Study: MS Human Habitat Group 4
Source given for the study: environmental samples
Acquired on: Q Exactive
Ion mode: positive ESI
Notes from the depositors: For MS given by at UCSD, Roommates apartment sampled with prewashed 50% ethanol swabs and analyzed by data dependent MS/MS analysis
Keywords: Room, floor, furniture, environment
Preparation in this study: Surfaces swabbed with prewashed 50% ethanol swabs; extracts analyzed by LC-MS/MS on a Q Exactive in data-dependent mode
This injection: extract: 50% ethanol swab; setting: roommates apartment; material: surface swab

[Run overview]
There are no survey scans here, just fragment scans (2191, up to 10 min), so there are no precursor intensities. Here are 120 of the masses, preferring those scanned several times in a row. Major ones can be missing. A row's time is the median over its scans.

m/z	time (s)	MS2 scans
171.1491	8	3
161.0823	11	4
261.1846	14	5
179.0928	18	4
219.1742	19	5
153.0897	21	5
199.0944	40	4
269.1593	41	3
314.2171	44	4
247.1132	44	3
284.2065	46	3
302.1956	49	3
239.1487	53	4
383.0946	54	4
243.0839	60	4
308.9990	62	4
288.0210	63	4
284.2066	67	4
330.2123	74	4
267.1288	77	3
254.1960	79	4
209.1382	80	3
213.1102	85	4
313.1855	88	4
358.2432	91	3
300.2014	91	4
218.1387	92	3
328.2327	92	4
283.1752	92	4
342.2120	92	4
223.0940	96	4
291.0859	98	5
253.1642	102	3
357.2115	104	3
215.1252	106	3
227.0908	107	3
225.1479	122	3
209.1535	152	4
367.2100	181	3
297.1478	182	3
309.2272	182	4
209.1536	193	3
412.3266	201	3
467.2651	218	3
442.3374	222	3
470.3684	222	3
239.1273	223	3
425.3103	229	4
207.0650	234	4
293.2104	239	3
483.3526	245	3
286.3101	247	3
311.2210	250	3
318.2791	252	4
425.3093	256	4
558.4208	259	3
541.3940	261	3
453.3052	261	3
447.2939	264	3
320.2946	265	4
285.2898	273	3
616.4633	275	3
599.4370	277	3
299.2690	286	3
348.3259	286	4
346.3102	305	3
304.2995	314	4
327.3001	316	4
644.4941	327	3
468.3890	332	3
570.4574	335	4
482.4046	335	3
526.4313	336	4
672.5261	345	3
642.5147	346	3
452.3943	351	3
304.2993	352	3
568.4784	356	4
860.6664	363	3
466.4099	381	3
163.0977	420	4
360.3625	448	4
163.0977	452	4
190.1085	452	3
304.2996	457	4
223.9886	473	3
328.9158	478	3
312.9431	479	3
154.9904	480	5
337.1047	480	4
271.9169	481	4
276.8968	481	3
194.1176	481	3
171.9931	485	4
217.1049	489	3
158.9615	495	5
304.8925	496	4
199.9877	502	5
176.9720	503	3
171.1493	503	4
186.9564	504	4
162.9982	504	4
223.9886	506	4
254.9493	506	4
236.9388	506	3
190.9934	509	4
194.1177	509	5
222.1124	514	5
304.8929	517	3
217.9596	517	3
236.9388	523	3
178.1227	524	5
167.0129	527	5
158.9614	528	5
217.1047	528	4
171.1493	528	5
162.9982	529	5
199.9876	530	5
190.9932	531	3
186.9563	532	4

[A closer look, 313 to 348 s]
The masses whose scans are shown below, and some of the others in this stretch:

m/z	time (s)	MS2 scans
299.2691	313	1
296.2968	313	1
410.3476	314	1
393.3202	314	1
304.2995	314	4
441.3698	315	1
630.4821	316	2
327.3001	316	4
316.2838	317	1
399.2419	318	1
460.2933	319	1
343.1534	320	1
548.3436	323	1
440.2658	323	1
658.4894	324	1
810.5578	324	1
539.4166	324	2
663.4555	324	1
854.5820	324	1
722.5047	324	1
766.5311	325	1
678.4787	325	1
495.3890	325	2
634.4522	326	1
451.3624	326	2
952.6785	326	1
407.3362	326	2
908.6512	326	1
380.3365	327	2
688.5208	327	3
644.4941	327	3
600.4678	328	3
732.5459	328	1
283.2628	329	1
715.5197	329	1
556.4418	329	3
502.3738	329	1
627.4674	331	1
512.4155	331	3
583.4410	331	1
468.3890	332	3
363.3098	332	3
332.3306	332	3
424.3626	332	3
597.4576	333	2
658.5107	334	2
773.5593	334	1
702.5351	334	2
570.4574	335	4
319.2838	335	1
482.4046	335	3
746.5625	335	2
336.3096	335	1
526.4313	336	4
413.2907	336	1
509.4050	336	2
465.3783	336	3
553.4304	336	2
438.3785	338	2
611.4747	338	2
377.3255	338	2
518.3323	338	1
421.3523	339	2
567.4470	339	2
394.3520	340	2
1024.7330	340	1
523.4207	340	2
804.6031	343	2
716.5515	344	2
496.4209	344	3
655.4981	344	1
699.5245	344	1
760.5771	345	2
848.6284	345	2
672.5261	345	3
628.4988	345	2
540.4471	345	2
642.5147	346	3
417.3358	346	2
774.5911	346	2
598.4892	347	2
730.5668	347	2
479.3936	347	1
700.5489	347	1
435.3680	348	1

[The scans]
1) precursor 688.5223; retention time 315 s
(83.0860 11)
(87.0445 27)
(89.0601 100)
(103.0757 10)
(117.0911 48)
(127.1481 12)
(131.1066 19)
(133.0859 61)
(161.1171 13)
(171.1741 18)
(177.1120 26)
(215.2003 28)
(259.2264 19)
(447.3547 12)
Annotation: Tentative composition C34H74NO12+. The call may need more than this one scan. Estimated probability 0.51.
Structure candidates for C34H70O12 [M+NH4]+, most likely first:
  CCCCCCCCCCCCOCCOCCOCCOCCOCCOCCOCCOCCOCCOCCOCCO 0.22
  something else 0.78
Peaks:
  83.0860 = C6H11+
  87.0445 = C4H7O2+
  89.0601 = C4H9O2+
  103.0757 = C5H11O2+
  117.0911 = C6H13O2+
  127.1481 = C9H19+
  131.1066 = C7H15O2+
  161.1171 = C8H17O3+
  171.1741 = C11H23O+
  177.1120 = C8H17O4+
  215.2003 = C13H27O2+
  259.2264 = C15H31O3+

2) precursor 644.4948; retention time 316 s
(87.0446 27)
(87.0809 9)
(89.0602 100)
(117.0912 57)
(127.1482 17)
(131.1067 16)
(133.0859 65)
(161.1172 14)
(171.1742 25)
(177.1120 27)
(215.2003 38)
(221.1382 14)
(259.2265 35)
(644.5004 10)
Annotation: Tentatively CCCCCCCCCCCCOCCOCCOCCOCCOCCOCCOCCOCCOCCOCCO or a related isomer (C32H66O11, [M+NH4]+). Estimated probability 0.65.
Peaks:
  87.0446 = C4H7O2+
  87.0809 = C5H11O+
  89.0602 = C4H9O2+
  117.0912 = C6H13O2+
  127.1482 = C9H19+
  131.1067 = C7H15O2+
  161.1172 = C8H17O3+
  171.1742 = C11H23O+
  177.1120 = C8H17O4+
  215.2003 = C13H27O2+
  221.1382 = C10H21O5+
  259.2265 = C15H31O3+
  644.5004 = C32H70NO11+ precursor

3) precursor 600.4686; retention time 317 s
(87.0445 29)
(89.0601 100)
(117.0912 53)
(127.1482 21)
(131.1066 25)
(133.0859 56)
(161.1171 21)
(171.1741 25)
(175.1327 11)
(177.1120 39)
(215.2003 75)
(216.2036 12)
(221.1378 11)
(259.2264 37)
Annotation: C30H66NO10+; most likely C30H62O10 as [M+NH4]+. No structure assigned. Estimated probability 0.98.
Structure candidates for C30H62O10 [M+NH4]+, most likely first:
  CCCCCCCCCOCCOCCOCCOCCOCCOCCOCCOCCOCCOC(C)C (in silico) 0.13
  something else 0.87
Peaks:
  87.0445 = C4H7O2+
  89.0601 = C4H9O2+
  117.0912 = C6H13O2+
  127.1482 = C9H19+
  131.1066 = C7H15O2+
  161.1171 = C8H17O3+
  171.1741 = C11H23O+
  175.1327 = C9H19O3+
  177.1120 = C8H17O4+
  215.2003 = C13H27O2+
  221.1378 = C10H21O5+
  259.2264 = C15H31O3+

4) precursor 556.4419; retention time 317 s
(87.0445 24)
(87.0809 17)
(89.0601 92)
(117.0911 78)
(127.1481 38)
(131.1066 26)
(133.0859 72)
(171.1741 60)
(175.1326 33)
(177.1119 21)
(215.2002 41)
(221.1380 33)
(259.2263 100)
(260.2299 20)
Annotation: Tentatively Octaethylene glycol monododecyl ether, CCCCCCCCCCCCOCCOCCOCCOCCOCCOCCOCCOCCO or a related isomer (C28H58O9, [M+NH4]+). Estimated probability 0.50. Class: Organooxygen compounds.
Peaks:
  87.0445 = C4H7O2+
  87.0809 = C5H11O+
  89.0601 = C4H9O2+
  117.0911 = C6H13O2+
  127.1481 = C9H19+
  131.1066 = C7H15O2+
  171.1741 = C11H23O+
  175.1326 = C9H19O3+
  177.1119 = C8H17O4+
  215.2002 = C13H27O2+
  221.1380 = C10H21O5+
  259.2263 = C15H31O3+

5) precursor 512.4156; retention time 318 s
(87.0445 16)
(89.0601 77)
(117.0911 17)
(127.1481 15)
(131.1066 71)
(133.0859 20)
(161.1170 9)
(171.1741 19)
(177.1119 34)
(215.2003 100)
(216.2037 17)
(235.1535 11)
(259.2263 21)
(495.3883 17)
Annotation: C26H58NO8+; most likely C26H54O8 as [M+NH4]+. No structure assigned. Estimated probability 0.99. Class: Organooxygen compounds.
Peaks:
  87.0445 = C4H7O2+
  89.0601 = C4H9O2+
  117.0911 = C6H13O2+
  127.1481 = C9H19+
  131.1066 = C7H15O2+
  161.1170 = C8H17O3+
  171.1741 = C11H23O+
  177.1119 = C8H17O4+
  215.2003 = C13H27O2+
  235.1535 = C11H23O5+
  259.2263 = C15H31O3+
  495.3883 = C26H55O8+ (NH3 lost)

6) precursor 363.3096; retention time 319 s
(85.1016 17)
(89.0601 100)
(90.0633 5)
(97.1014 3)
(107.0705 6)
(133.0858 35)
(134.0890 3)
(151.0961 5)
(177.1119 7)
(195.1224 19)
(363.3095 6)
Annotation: Ion formula C20H43O5+; adduct and structure open. Estimated probability 1.00. Class: Organooxygen compounds.
Peaks:
  85.1016 = C6H13+
  107.0705 = C4H11O3+
  151.0961 = C6H15O4+
  195.1224 = C8H19O5+ (C12H24 lost)
  363.3095 = C20H43O5+ precursor

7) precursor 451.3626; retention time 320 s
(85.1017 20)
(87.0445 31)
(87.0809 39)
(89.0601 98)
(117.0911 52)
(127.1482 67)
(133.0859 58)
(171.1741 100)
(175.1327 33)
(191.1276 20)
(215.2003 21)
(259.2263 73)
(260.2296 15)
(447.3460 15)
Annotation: C24H51O7+; most likely C24H50O7 as [M+H]+. No structure assigned. Estimated probability 0.77.
Peaks:
  85.1017 = C6H13+
  87.0445 = C4H7O2+
  87.0809 = C5H11O+
  117.0911 = C6H13O2+
  127.1482 = C9H19+
  171.1741 = C11H23O+
  175.1327 = C9H19O3+
  191.1276 = C9H19O4+
  215.2003 = C13H27O2+
  259.2263 = C15H31O3+ (C9H20O4 lost)

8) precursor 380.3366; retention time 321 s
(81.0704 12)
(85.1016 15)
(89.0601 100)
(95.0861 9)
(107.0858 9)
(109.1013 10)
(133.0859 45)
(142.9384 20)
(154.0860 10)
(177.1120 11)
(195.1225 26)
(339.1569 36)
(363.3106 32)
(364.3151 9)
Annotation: Tentatively 3,6,9,12-Tetraoxatetracosan-1-ol, CCCCCCCCCCCCOCCOCCOCCOCCO or a related isomer (C20H42O5, [M+NH4]+). Estimated probability 0.57.
Peaks:
  81.0704 = C6H9+
  85.1016 = C6H13+
  95.0861 = C7H11+
  107.0858 = C8H11+
  109.1013 = C8H13+
  195.1225 = C8H19O5+ (C12H27N lost)
  363.3106 = C20H43O5+ (NH3 lost)

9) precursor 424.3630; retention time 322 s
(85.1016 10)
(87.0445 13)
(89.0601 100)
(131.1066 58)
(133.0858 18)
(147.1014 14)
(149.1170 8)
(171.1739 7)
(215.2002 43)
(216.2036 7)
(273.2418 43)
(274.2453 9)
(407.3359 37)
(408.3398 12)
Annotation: [M+NH4]+ of C22H46O6; probably Laureth-5, CCCCCCCCCCCCOCCOCCOCCOCCOCCO or a near isomer. Estimated probability 0.71. Class: Organooxygen compounds.
Peaks:
  85.1016 = C6H13+
  87.0445 = C4H7O2+
  131.1066 = C7H15O2+
  147.1014 = C7H15O3+
  149.1170 = C7H17O3+
  171.1739 = C11H23O+
  215.2002 = C13H27O2+
  407.3359 = C22H47O6+ (NH3 lost)

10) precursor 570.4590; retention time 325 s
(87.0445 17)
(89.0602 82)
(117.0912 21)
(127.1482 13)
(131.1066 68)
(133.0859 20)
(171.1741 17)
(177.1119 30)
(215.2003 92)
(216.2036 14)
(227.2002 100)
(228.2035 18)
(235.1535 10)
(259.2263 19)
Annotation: C29H64NO9+; most likely C29H60O9 as [M+NH4]+. No structure assigned. Estimated probability 0.99.
Peaks:
  87.0445 = C4H7O2+
  89.0602 = C4H9O2+
  117.0912 = C6H13O2+
  127.1482 = C9H19+
  131.1066 = C7H15O2+
  171.1741 = C11H23O+
  177.1119 = C8H17O4+
  215.2003 = C13H27O2+
  227.2002 = C14H27O2+
  235.1535 = C11H23O5+
  259.2263 = C15H31O3+

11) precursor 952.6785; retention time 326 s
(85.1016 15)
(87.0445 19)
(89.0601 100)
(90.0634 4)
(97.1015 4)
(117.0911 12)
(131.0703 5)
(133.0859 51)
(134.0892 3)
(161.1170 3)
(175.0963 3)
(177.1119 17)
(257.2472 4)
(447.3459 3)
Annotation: Tentatively CCCCCCCCCCCCOCCOCCOCCOCCOCCOCCOCCOCCOCCOCCOCCOCCOCCOCCOCCOCCOCCO or a related isomer (C46H94O18, [M+NH4]+). Estimated probability 0.55. Class: Organooxygen compounds.
Peaks:
  85.1016 = C6H13+
  87.0445 = C4H7O2+
  89.0601 = C4H9O2+
  97.1015 = C7H13+
  117.0911 = C6H13O2+
  131.0703 = C6H11O3+
  177.1119 = C8H17O4+
  257.2472 = C16H33O2+

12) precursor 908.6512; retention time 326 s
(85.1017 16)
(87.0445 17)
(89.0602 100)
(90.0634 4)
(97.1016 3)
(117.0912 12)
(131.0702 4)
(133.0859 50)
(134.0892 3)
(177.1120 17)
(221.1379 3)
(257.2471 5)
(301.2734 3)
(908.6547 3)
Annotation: C44H94NO17+; most likely C44H90O17 as [M+NH4]+. No structure assigned. Estimated probability 0.96. Class: Organooxygen compounds.
Peaks:
  85.1017 = C6H13+
  87.0445 = C4H7O2+
  89.0602 = C4H9O2+
  117.0912 = C6H13O2+
  131.0702 = C6H11O3+
  177.1120 = C8H17O4+
  257.2471 = C16H33O2+
  908.6547 = C44H94NO17+ precursor

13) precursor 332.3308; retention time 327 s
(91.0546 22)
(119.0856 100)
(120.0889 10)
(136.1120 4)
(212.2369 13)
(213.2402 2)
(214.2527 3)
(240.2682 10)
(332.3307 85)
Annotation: Ion formula C23H42N+; adduct and structure open. Estimated probability 1.00. Class: Benzene and substituted derivatives.
Peaks:
  91.0546 = C7H7+
  119.0856 = C9H11+
  212.2369 = C14H30N+ (C9H12 lost)
  240.2682 = C16H34N+ (C7H8 lost)
  332.3307 = C23H42N+ precursor

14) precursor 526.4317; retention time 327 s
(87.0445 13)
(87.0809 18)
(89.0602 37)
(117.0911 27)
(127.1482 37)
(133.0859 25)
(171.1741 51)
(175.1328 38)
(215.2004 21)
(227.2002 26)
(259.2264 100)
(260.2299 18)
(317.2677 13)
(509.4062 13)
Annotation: C27H60NO8+; most likely C27H56O8 as [M+NH4]+. No structure assigned. Estimated probability 0.89. Class: Organooxygen compounds. A better scan would help confirm this.
Structure candidates for C27H56O8 [M+NH4]+, most likely first:
  CCCCCCCCCCCCCOCCOCCOCCOCCOCCOCCOCCO 0.15
  CCCCCCCCCCCC(C)OCCOCCOCCOCCOCCOCCOCCO (in silico) 0.08
  something else 0.77
Peaks:
  87.0445 = C4H7O2+
  87.0809 = C5H11O+
  117.0911 = C6H13O2+
  127.1482 = C9H19+
  171.1741 = C11H23O+
  175.1328 = C9H19O3+
  215.2004 = C13H27O2+
  227.2002 = C14H27O2+
  259.2264 = C15H31O3+
  509.4062 = C27H57O8+ (NH3 lost)

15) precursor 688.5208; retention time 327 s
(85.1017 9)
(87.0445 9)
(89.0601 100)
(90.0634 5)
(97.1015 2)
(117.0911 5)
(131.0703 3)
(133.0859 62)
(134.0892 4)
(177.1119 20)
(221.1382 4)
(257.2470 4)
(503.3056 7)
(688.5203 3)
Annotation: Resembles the [M+NH4]+ spectrum of Polidocanol (CCCCCCCCCCCCOCCOCCOCCOCCOCCOCCOCCOCCOCCO, m/z 600.4681); the precursor differs by +C4H8O2. So [M+NH4]+ of C34H70O12. The link is tentative.
Peaks:
  85.1017 = C6H13+
  87.0445 = C4H7O2+
  89.0601 = C4H9O2+
  97.1015 = C7H13+
  117.0911 = C6H13O2+
  131.0703 = C6H11O3+
  177.1119 = C8H17O4+
  221.1382 = C10H21O5+
  257.2470 = C16H33O2+
  503.3056 = C22H47O12+ (C12H27N lost)
  688.5203 = C34H74NO12+ precursor

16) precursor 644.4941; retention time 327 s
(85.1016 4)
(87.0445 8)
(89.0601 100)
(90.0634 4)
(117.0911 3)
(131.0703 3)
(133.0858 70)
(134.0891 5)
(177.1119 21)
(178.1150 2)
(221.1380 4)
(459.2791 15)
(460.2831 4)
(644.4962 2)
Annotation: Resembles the [M+NH4]+ spectrum of Polidocanol (CCCCCCCCCCCCOCCOCCOCCOCCOCCOCCOCCOCCOCCO, m/z 600.4681); the precursor differs by +C2H4O. Formula C32H66O11, [M+NH4]+. Treat the relationship as a lead only.
Peaks:
  85.1016 = C6H13+
  87.0445 = C4H7O2+
  89.0601 = C4H9O2+
  117.0911 = C6H13O2+
  131.0703 = C6H11O3+
  177.1119 = C8H17O4+
  221.1380 = C10H21O5+
  459.2791 = C20H43O11+ (C12H27N lost)
  644.4962 = C32H70NO11+ precursor

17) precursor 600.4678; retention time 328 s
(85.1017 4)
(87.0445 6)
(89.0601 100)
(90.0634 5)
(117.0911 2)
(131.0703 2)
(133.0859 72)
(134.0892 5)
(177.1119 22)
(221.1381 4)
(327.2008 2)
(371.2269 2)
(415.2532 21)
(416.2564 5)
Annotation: [M+NH4]+ of C30H62O10; probably Polidocanol, CCCCCCCCCCCCOCCOCCOCCOCCOCCOCCOCCOCCOCCO or a near isomer. Estimated probability 0.72.
Peaks:
  87.0445 = C4H7O2+
  89.0601 = C4H9O2+
  177.1119 = C8H17O4+
  221.1381 = C10H21O5+
  415.2532 = C18H39O10+ (C12H27N lost)

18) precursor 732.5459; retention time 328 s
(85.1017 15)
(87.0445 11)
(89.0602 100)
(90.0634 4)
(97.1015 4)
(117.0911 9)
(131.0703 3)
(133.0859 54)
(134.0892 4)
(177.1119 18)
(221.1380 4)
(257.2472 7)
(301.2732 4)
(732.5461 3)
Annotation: Tentatively CCCCCCCCCCCCOCCOCCOCCOCCOCCOCCOCCOCCOCCOCCOCCOCCO or a related isomer (C36H74O13, [M+NH4]+). Estimated probability 0.55.
Peaks:
  85.1017 = C6H13+
  87.0445 = C4H7O2+
  89.0602 = C4H9O2+
  117.0911 = C6H13O2+
  177.1119 = C8H17O4+
  221.1380 = C10H21O5+
  257.2472 = C16H33O2+
  732.5461 = C36H78NO13+ precursor

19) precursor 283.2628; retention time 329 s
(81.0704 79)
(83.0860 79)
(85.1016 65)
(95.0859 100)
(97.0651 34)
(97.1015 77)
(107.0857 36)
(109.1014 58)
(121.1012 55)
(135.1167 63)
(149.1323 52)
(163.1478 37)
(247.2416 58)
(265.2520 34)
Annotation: Tentative: FA 18:1 (C18H34O2, [M+H]+). The chain is known only by its carbons and double bonds. (fatty acid).
Peaks:
  95.0859 = C7H11+ (C11H24O2 lost)
  97.0651 = C6H9O+ (C12H26O lost)
  97.1015 = C7H13+ (C11H22O2 lost)
  107.0857 = C8H11+
  109.1014 = C8H13+ (C10H22O2 lost)
  121.1012 = C9H13+
  135.1167 = C10H15+
  149.1323 = C11H17+
  247.2416 = C18H31+ (2 H2O lost)
  265.2520 = C18H33O+ (H2O lost)

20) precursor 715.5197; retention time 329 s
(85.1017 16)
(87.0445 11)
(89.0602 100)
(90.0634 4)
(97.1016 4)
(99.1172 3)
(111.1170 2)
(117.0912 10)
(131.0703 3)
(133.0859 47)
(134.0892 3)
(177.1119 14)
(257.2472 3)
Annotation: Comes out with scan 18, and together they fit one molecule, C36H74O13, as [M+NH4]+ there and [M+H]+ here. The ion is then C36H75O13+.
Peaks:
  85.1017 = C6H13+
  87.0445 = C4H7O2+
  89.0602 = C4H9O2+
  117.0912 = C6H13O2+
  177.1119 = C8H17O4+

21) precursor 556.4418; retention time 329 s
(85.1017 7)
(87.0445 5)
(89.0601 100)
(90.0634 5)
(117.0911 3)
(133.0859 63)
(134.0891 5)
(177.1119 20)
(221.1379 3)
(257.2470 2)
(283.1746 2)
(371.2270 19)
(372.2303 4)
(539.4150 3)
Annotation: [M+NH4]+ of C28H58O9; probably Octaethylene glycol monododecyl ether, CCCCCCCCCCCCOCCOCCOCCOCCOCCOCCOCCOCCO or a near isomer. Estimated probability 0.73. Class: Organooxygen compounds.
Peaks:
  85.1017 = C6H13+
  87.0445 = C4H7O2+
  89.0601 = C4H9O2+
  177.1119 = C8H17O4+
  371.2270 = C16H35O9+ (C12H27N lost)

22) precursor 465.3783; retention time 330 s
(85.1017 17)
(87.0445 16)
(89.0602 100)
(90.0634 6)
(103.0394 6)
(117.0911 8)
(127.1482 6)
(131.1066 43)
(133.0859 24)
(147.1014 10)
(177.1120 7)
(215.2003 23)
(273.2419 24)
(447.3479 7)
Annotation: Tentatively CCCCCCCOCCOCCOCCOCCOCCOCCOCCCCCC or a related isomer (C25H52O7, [M+H]+). Estimated probability 0.51. Class: Organooxygen compounds.
Peaks:
  85.1017 = C6H13+
  87.0445 = C4H7O2+
  103.0394 = C4H7O3+
  117.0911 = C6H13O2+
  127.1482 = C9H19+
  131.1066 = C7H15O2+
  147.1014 = C7H15O3+
  215.2003 = C13H27O2+
  273.2419 = C16H33O3+ (C9H20O4 lost)

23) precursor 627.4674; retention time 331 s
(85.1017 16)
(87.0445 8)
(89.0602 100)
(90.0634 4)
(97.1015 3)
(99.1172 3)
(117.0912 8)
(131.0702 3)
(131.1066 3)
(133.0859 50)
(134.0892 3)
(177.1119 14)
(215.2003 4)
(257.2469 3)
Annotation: This mass peaks at the same time as that of scan 2, and the two masses fit one molecule, C32H66O11, as [M+NH4]+ there and [M+H]+ here. Tentatively CCCCCCCCCCCCOCCOCCOCCOCCOCCOCCOCCOCCOCCOCCO or a related isomer (C32H66O11, [M+H]+). Estimated probability 0.56. Class: Organooxygen compounds.
Peaks:
  85.1017 = C6H13+
  87.0445 = C4H7O2+
  89.0602 = C4H9O2+
  117.0912 = C6H13O2+
  177.1119 = C8H17O4+

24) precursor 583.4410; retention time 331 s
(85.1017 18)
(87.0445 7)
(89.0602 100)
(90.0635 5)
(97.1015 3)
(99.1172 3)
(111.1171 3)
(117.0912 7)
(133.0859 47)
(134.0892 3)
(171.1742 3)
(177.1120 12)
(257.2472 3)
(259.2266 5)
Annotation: Appears at about the same time as scan 17, and the two masses fit one molecule, C30H62O10, as [M+NH4]+ there and [M+H]+ here. [M+H]+ of C30H62O10; probably Polidocanol, CCCCCCCCCCCCOCCOCCOCCOCCOCCOCCOCCOCCOCCO or a near isomer. Estimated probability 0.83. Class: Organooxygen compounds.
Peaks:
  85.1017 = C6H13+
  87.0445 = C4H7O2+
  89.0602 = C4H9O2+
  117.0912 = C6H13O2+
  177.1120 = C8H17O4+
  259.2266 = C15H31O3+

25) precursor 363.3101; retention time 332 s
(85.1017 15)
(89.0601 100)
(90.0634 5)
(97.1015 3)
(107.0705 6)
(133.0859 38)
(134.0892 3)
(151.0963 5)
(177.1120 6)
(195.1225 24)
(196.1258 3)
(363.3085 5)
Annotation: Comes out with scan 8, and the two masses fit one molecule, C20H42O5, as [M+NH4]+ there and [M+H]+ here. That would make the ion C20H43O5+.
Peaks:
  85.1017 = C6H13+
  107.0705 = C4H11O3+
  151.0963 = C6H15O4+
  195.1225 = C8H19O5+ (C12H24 lost)
  363.3085 = C20H43O5+ precursor

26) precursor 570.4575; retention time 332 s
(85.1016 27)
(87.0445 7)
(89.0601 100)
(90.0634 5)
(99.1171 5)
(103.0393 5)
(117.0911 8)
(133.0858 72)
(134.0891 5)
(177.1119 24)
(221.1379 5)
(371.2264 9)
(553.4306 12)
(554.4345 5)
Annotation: Level 3: related to the [M+NH4]+ ion of Polidocanol, CCCCCCCCCCCCOCCOCCOCCOCCOCCOCCOCCOCCOCCO, with -CH2O (-30.0106 Da). Likely C29H60O9, observed as [M+NH4]+. The formula is firmer than the structure.
Peaks:
  85.1016 = C6H13+
  87.0445 = C4H7O2+
  89.0601 = C4H9O2+
  99.1171 = C7H15+
  117.0911 = C6H13O2+
  177.1119 = C8H17O4+
  221.1379 = C10H21O5+
  553.4306 = C29H61O9+ (NH3 lost)

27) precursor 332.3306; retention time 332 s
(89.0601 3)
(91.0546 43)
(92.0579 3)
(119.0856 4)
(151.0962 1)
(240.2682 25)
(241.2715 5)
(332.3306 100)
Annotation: [M]+ of C23H42N: Benzyl-dimethyl-tetradecylammonium, CCCCCCCCCCCCCC[N+](C)(C)Cc1ccccc1, or an isomer much like it. Estimated probability 0.94. Class: Benzene and substituted derivatives.
Peaks:
  91.0546 = C7H7+
  119.0856 = C9H11+
  240.2682 = C16H34N+ (C7H8 lost)
  332.3306 = C23H42N+ precursor

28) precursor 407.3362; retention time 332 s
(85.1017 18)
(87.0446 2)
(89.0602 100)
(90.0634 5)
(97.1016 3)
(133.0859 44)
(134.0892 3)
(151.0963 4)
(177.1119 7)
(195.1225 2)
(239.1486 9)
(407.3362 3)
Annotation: Tentative: Laureth-5 (C22H46O6, [M+H]+), CCCCCCCCCCCCOCCOCCOCCOCCOCCO, or a close isomer. Chain isomers are possible. Class: Organic oxygen compounds > Organooxygen compounds.
Peaks:
  85.1017 = C6H13+
  97.1016 = C7H13+
  151.0963 = C6H15O4+
  195.1225 = C8H19O5+
  239.1486 = C10H23O6+ (C12H24 lost)
  407.3362 = C22H47O6+ precursor

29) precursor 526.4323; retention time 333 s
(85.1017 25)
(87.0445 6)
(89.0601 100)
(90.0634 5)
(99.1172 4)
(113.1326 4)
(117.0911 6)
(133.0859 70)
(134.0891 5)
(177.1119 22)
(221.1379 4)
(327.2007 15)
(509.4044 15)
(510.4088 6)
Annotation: C27H60NO8+; most likely C27H56O8 as [M+NH4]+. No structure assigned. Estimated probability 0.95. Class: Organooxygen compounds.
Structure candidates for C27H56O8 [M+NH4]+, most likely first:
  CCCCCCCCCCCCCOCCOCCOCCOCCOCCOCCOCCO 0.19
  CCCCCCCCCCCC(C)OCCOCCOCCOCCOCCOCCOCCO (in silico) 0.10
  something else 0.71
Peaks:
  85.1017 = C6H13+
  87.0445 = C4H7O2+
  99.1172 = C7H15+
  117.0911 = C6H13O2+
  327.2007 = C14H31O8+ (C13H29N lost)
  509.4044 = C27H57O8+ (NH3 lost)

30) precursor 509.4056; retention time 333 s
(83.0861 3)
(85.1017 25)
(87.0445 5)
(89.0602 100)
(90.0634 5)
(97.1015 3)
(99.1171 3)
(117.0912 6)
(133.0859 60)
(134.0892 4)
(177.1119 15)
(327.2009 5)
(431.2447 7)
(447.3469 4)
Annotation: Elutes with scan 14, and the two masses fit one molecule, C27H56O8, as [M+NH4]+ there and [M+H]+ here. The ion is then C27H57O8+.
Structure candidates for C27H56O8 [M+H]+, most likely first:
  CCCCCCCCCCCCCOCCOCCOCCOCCOCCOCCOCCO 0.13
  CC(C)CCCCCCCCCCOCCOCCOCCOCCOCCOCCOCCO 0.09
  something else 0.78
Peaks:
  85.1017 = C6H13+
  87.0445 = C4H7O2+
  117.0912 = C6H13O2+
  327.2009 = C14H31O8+ (C13H26 lost)

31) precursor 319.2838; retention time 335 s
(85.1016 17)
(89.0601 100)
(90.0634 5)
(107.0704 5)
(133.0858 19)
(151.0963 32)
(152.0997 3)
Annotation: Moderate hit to Triethylene Glycol Monododecyl Ether, O(CCOCCO)CCOCCCCCCCCCCCC; C18H38O4 as [M+H]+. The formula is firmer than the structure. The spectrum does not place double bonds or branches.
Peaks:
  85.1016 = C6H13+
  107.0704 = C4H11O3+
  151.0963 = C6H15O4+ (C12H24 lost)

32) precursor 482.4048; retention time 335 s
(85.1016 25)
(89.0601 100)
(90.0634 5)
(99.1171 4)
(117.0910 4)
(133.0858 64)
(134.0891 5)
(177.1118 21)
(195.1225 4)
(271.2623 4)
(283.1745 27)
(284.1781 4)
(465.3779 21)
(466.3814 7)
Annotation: Elutes with scan 22, and together they fit one molecule, C25H52O7, as [M+H]+ there and [M+NH4]+ here. The ion is then C25H56NO7+.
Peaks:
  85.1016 = C6H13+
  283.1745 = C12H27O7+ (C13H29N lost)
  465.3779 = C25H53O7+ (NH3 lost)

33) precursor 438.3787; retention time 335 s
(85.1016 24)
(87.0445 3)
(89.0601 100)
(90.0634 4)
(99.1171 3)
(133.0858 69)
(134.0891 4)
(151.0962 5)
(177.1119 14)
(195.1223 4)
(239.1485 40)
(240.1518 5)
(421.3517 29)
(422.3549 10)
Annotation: C23H52NO6+; most likely C23H48O6 as [M+NH4]+. No structure assigned. Estimated probability 0.99. Class: Organooxygen compounds.
Peaks:
  85.1016 = C6H13+
  151.0962 = C6H15O4+
  195.1223 = C8H19O5+
  239.1485 = C10H23O6+ (C13H29N lost)
  421.3517 = C23H49O6+ (NH3 lost)

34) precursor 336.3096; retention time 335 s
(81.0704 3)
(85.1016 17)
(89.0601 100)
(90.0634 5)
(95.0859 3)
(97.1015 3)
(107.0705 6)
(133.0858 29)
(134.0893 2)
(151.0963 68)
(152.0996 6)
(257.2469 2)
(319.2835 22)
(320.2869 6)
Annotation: Appears at about the same time as scan 31, and the two masses fit one molecule, C18H38O4, as [M+H]+ there and [M+NH4]+ here. [M+NH4]+ of C18H38O4; probably Triethylene Glycol Monododecyl Ether, CCCCCCCCCCCCOCCOCCOCCO or a near isomer. Estimated probability 0.72. Class: Organooxygen compounds.
Peaks:
  85.1016 = C6H13+
  107.0705 = C4H11O3+
  151.0963 = C6H15O4+ (C12H27N lost)
  319.2835 = C18H39O4+ (NH3 lost)

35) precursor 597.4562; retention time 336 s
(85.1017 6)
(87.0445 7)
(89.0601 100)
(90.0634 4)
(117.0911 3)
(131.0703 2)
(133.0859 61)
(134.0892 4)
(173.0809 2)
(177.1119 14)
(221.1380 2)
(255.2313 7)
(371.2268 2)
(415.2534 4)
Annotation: C31H65O10+; most likely C31H64O10 as [M+H]+. No structure assigned. Estimated probability 0.91.
Structure candidates for C31H64O10 [M+H]+, most likely first:
  CCCCCCCCCCCCCOCCOCCOCCOCCOCCOCCOCCOCCOCCO 0.15
  something else 0.85
Peaks:
  85.1017 = C6H13+
  87.0445 = C4H7O2+
  89.0601 = C4H9O2+
  177.1119 = C8H17O4+
  255.2313 = C16H31O2+

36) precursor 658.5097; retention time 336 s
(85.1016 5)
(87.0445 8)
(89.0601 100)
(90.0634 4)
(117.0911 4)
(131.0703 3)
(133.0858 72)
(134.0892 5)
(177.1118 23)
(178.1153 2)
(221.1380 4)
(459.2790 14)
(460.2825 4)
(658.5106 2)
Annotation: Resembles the [M+NH4]+ spectrum of Polidocanol (CCCCCCCCCCCCOCCOCCOCCOCCOCCOCCOCCOCCOCCO, m/z 600.4681); the precursor differs by +C3H6O. Likely C33H68O11, observed as [M+NH4]+. Treat the relationship as a lead only.
Peaks:
  85.1016 = C6H13+
  87.0445 = C4H7O2+
  89.0601 = C4H9O2+
  117.0911 = C6H13O2+
  131.0703 = C6H11O3+
  177.1118 = C8H17O4+
  221.1380 = C10H21O5+
  658.5106 = C33H72NO11+ precursor

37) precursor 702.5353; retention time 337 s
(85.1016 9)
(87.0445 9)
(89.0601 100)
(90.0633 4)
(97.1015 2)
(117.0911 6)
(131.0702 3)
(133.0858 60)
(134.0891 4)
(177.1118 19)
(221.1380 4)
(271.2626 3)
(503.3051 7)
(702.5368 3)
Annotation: C35H76NO12+; most likely C35H72O12 as [M+NH4]+. No structure assigned. Estimated probability 0.92. Class: Organooxygen compounds.
Peaks:
  85.1016 = C6H13+
  87.0445 = C4H7O2+
  89.0601 = C4H9O2+
  117.0911 = C6H13O2+
  177.1118 = C8H17O4+
  503.3051 = C22H47O12+ (C13H29N lost)
  702.5368 = C35H76NO12+ precursor

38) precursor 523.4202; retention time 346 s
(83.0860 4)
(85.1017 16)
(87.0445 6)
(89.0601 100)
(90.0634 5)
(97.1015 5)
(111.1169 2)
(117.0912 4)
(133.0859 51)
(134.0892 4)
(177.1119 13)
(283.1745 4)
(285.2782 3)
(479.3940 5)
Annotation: C28H59O8+; most likely C28H58O8 as [M+H]+. No structure assigned. Estimated probability 0.98.
Structure candidates for C28H58O8 [M+H]+, most likely first:
  CCCCCCCCCCCCCCOCCOCCOCCOCCOCCOCCOCCO 0.47
  something else 0.53
Peaks:
  85.1017 = C6H13+
  87.0445 = C4H7O2+
  97.1015 = C7H13+
  283.1745 = C12H27O7+
  479.3940 = C26H55O7+ (C2H4O lost)

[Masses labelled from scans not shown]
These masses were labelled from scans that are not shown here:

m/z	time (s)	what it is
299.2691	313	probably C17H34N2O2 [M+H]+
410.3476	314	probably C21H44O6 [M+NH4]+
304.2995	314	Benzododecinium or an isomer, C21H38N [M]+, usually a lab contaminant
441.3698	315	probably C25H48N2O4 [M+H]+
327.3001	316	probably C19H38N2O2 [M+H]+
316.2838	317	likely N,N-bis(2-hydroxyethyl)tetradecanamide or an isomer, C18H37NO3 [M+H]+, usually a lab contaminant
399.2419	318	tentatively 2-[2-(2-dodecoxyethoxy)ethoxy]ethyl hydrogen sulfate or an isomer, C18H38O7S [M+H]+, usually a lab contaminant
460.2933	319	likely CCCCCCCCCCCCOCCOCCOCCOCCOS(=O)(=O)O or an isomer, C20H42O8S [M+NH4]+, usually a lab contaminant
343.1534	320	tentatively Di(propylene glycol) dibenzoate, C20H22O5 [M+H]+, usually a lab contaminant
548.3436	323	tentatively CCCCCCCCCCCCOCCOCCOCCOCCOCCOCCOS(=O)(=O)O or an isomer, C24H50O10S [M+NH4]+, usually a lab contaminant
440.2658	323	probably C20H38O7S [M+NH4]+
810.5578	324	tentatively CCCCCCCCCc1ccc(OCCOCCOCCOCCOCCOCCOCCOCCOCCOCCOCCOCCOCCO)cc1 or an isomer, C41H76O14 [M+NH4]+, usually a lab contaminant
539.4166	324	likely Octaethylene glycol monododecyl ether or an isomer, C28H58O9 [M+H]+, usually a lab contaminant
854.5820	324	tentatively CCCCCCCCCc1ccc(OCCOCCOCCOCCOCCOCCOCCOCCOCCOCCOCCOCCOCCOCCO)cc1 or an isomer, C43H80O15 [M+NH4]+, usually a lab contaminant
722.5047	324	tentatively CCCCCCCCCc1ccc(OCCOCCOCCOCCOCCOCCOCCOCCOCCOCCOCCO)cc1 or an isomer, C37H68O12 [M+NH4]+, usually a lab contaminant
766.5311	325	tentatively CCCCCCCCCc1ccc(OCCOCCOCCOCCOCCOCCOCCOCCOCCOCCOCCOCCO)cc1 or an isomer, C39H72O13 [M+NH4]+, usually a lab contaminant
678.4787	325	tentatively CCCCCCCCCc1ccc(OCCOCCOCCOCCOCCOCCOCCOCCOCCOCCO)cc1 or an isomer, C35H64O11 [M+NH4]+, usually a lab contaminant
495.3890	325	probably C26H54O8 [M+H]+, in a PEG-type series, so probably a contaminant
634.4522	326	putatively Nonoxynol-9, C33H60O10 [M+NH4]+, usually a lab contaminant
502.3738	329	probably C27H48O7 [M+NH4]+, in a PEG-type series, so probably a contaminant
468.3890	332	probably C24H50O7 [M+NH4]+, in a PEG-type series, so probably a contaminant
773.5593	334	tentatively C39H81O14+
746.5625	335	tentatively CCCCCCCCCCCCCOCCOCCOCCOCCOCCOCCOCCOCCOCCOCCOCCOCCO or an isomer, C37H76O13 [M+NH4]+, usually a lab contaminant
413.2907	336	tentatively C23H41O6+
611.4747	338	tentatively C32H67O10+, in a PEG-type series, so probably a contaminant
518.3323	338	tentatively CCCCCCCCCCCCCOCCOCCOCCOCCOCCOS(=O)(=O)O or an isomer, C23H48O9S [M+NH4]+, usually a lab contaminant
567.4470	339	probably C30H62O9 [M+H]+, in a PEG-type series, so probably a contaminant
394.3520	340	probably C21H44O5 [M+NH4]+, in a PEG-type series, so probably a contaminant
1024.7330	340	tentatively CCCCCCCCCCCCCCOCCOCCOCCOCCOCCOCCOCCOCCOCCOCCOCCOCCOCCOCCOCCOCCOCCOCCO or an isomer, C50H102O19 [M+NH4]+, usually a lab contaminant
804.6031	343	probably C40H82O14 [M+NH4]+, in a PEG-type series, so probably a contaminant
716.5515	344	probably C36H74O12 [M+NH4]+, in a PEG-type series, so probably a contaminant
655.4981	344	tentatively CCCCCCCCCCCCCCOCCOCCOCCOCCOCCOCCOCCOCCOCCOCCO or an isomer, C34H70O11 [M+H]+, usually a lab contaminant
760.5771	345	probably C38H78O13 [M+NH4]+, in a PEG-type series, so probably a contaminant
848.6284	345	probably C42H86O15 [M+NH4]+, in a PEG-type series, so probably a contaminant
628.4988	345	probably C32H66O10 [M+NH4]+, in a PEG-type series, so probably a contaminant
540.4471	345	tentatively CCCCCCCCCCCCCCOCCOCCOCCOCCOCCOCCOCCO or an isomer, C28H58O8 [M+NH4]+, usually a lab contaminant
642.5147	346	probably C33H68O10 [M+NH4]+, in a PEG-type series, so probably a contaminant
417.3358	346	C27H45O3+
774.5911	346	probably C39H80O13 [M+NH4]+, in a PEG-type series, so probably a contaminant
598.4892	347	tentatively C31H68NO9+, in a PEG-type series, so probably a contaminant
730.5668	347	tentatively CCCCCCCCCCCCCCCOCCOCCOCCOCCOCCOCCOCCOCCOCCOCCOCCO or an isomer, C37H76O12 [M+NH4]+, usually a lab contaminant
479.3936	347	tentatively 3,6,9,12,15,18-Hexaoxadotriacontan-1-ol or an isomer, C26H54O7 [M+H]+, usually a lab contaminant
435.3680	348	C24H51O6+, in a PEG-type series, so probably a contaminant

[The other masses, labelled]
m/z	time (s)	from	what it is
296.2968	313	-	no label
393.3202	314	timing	probably [M+H]+ of the molecule that gives 410.3476 (C21H44O6)
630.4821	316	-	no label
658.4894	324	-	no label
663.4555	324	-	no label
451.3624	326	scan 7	probably C24H50O7 [M+H]+, in a PEG-type series, so probably a contaminant
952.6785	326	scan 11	tentatively CCCCCCCCCCCCOCCOCCOCCOCCOCCOCCOCCOCCOCCOCCOCCOCCOCCOCCOCCOCCOCCO or an isomer, C46H94O18 [M+NH4]+, usually a lab contaminant
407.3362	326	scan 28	tentatively Laureth-5 or an isomer, C22H46O6 [M+H]+, usually a lab contaminant
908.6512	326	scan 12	probably C44H90O17 [M+NH4]+, in a PEG-type series, so probably a contaminant
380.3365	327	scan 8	tentatively 3,6,9,12-Tetraoxatetracosan-1-ol or an isomer, C20H42O5 [M+NH4]+, usually a lab contaminant
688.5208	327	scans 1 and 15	probably C34H70O12 [M+NH4]+, in a PEG-type series, so probably a contaminant
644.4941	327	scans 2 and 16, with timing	probably [M+NH4]+ of the molecule that gives 627.4674 (tentatively CCCCCCCCCCCCOCCOCCOCCOCCOCCOCCOCCOCCOCCOCCO or an isomer), usually a lab contaminant
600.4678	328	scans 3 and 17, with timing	probably [M+NH4]+ of the molecule that gives 583.4410 (likely Polidocanol or an isomer), usually a lab contaminant
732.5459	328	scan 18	tentatively CCCCCCCCCCCCOCCOCCOCCOCCOCCOCCOCCOCCOCCOCCOCCOCCO or an isomer, C36H74O13 [M+NH4]+, usually a lab contaminant
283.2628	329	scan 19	tentatively FA 18:1 or an isomer, C18H34O2 [M+H]+
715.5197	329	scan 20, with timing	probably [M+H]+ of the molecule that gives 732.5459 (C36H74O13), usually a lab contaminant
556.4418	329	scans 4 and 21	likely Octaethylene glycol monododecyl ether or an isomer, C28H58O9 [M+NH4]+, usually a lab contaminant
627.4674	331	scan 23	tentatively CCCCCCCCCCCCOCCOCCOCCOCCOCCOCCOCCOCCOCCOCCO or an isomer, C32H66O11 [M+H]+, usually a lab contaminant
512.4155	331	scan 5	probably C26H54O8 [M+NH4]+, in a PEG-type series, so probably a contaminant
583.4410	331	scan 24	likely Polidocanol or an isomer, C30H62O10 [M+H]+, usually a lab contaminant
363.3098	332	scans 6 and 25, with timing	probably [M+H]+ of the molecule that gives 380.3365 (tentatively 3,6,9,12-Tetraoxatetracosan-1-ol or an isomer), usually a lab contaminant
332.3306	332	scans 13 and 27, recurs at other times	Benzyl-dimethyl-tetradecylammonium or an isomer, C23H42N [M]+, usually a lab contaminant (perhaps background, or a peak's tail)
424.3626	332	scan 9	likely Laureth-5 or an isomer, C22H46O6 [M+NH4]+, usually a lab contaminant
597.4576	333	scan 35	probably C31H64O10 [M+H]+
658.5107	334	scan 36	probably C33H68O11 [M+NH4]+
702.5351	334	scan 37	probably C35H72O12 [M+NH4]+
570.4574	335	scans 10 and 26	probably C29H60O9 [M+NH4]+, in a PEG-type series, so probably a contaminant
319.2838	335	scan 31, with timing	probably [M+H]+ of the molecule that gives 336.3096 (likely Triethylene Glycol Monododecyl Ether or an isomer), usually a lab contaminant
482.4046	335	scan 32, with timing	probably [M+NH4]+ of the molecule that gives 465.3783 (tentatively CCCCCCCOCCOCCOCCOCCOCCOCCOCCCCCC or an isomer), usually a lab contaminant
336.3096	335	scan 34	likely Triethylene Glycol Monododecyl Ether or an isomer, C18H38O4 [M+NH4]+, usually a lab contaminant
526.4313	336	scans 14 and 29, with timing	probably [M+NH4]+ of the molecule that gives 509.4050 (C27H56O8), in a PEG-type series, so probably a contaminant
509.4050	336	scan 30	probably C27H56O8 [M+H]+, in a PEG-type series, so probably a contaminant
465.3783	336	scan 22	tentatively CCCCCCCOCCOCCOCCOCCOCCOCCOCCCCCC or an isomer, C25H52O7 [M+H]+, usually a lab contaminant
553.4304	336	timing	probably [M+H]+ of the molecule that gives 570.4574 (C29H60O9), in a PEG-type series, so probably a contaminant
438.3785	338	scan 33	probably C23H48O6 [M+NH4]+, in a PEG-type series, so probably a contaminant
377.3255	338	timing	probably [M+H]+ of the molecule that gives 394.3520 (C21H44O5), in a PEG-type series, so probably a contaminant
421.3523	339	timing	probably [M+H]+ of the molecule that gives 438.3785 (C23H48O6), in a PEG-type series, so probably a contaminant
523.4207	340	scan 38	probably C28H58O8 [M+H]+, in a PEG-type series, so probably a contaminant
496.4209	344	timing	probably [M+NH4]+ of the molecule that gives 479.3936 (tentatively 3,6,9,12,15,18-Hexaoxadotriacontan-1-ol or an isomer), usually a lab contaminant
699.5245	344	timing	probably [M+H]+ of the molecule that gives 716.5515 (C36H74O12), in a PEG-type series, so probably a contaminant
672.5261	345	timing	probably [M+NH4]+ of the molecule that gives 655.4981 (C34H70O11), usually a lab contaminant
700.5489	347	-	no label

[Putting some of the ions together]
- At 314 s, 2 masses probably come from one molecule, C21H44O6: 410.3476 [M+NH4]+ and 393.3202 [M+H]+.
- At 327 s, 2 masses probably come from one molecule, tentatively 3,6,9,12-Tetraoxatetracosan-1-ol or an isomer (C20H42O5), usually a lab contaminant: 380.3365 [M+NH4]+ and 363.3098 [M+H]+.
- At 328 s, 2 masses probably come from one molecule, tentatively CCCCCCCCCCCCOCCOCCOCCOCCOCCOCCOCCOCCOCCOCCOCCOCCO or an isomer (C36H74O13), usually a lab contaminant: 732.5459 [M+NH4]+ and 715.5197 [M+H]+.
- At 331 s, 2 masses probably come from one molecule, tentatively CCCCCCCCCCCCOCCOCCOCCOCCOCCOCCOCCOCCOCCOCCO or an isomer (C32H66O11), usually a lab contaminant: 627.4674 [M+H]+ and 644.4941 [M+NH4]+.
- At 331 s, 2 masses probably come from one molecule, likely Polidocanol or an isomer (C30H62O10), usually a lab contaminant: 583.4410 [M+H]+ and 600.4678 [M+NH4]+.
- At 335 s, 2 masses probably come from one molecule, C29H60O9, in a PEG-type series, so probably a contaminant: 570.4574 [M+NH4]+ and 553.4304 [M+H]+.
- At 335 s, 2 masses probably come from one molecule, likely Triethylene Glycol Monododecyl Ether or an isomer (C18H38O4), usually a lab contaminant: 336.3096 [M+NH4]+ and 319.2838 [M+H]+.
- At 336 s, 2 masses probably come from one molecule, C27H56O8, in a PEG-type series, so probably a contaminant: 509.4050 [M+H]+ and 526.4313 [M+NH4]+.
- At 336 s, 2 masses probably come from one molecule, tentatively CCCCCCCOCCOCCOCCOCCOCCOCCOCCCCCC or an isomer (C25H52O7), usually a lab contaminant: 465.3783 [M+H]+ and 482.4046 [M+NH4]+.
- At 338 s, 2 masses probably come from one molecule, C23H48O6, in a PEG-type series, so probably a contaminant: 438.3785 [M+NH4]+ and 421.3523 [M+H]+.
- At 340 s, 2 masses probably come from one molecule, C21H44O5, in a PEG-type series, so probably a contaminant: 394.3520 [M+NH4]+ and 377.3255 [M+H]+.
- At 344 s, 2 masses probably come from one molecule, C36H74O12, in a PEG-type series, so probably a contaminant: 716.5515 [M+NH4]+ and 699.5245 [M+H]+.
- At 344 s, 2 masses probably come from one molecule, tentatively CCCCCCCCCCCCCCOCCOCCOCCOCCOCCOCCOCCOCCOCCOCCO or an isomer (C34H70O11), usually a lab contaminant: 655.4981 [M+H]+ and 672.5261 [M+NH4]+.
- At 347 s, 2 masses probably come from one molecule, tentatively 3,6,9,12,15,18-Hexaoxadotriacontan-1-ol or an isomer (C26H54O7), usually a lab contaminant: 479.3936 [M+H]+ and 496.4209 [M+NH4]+.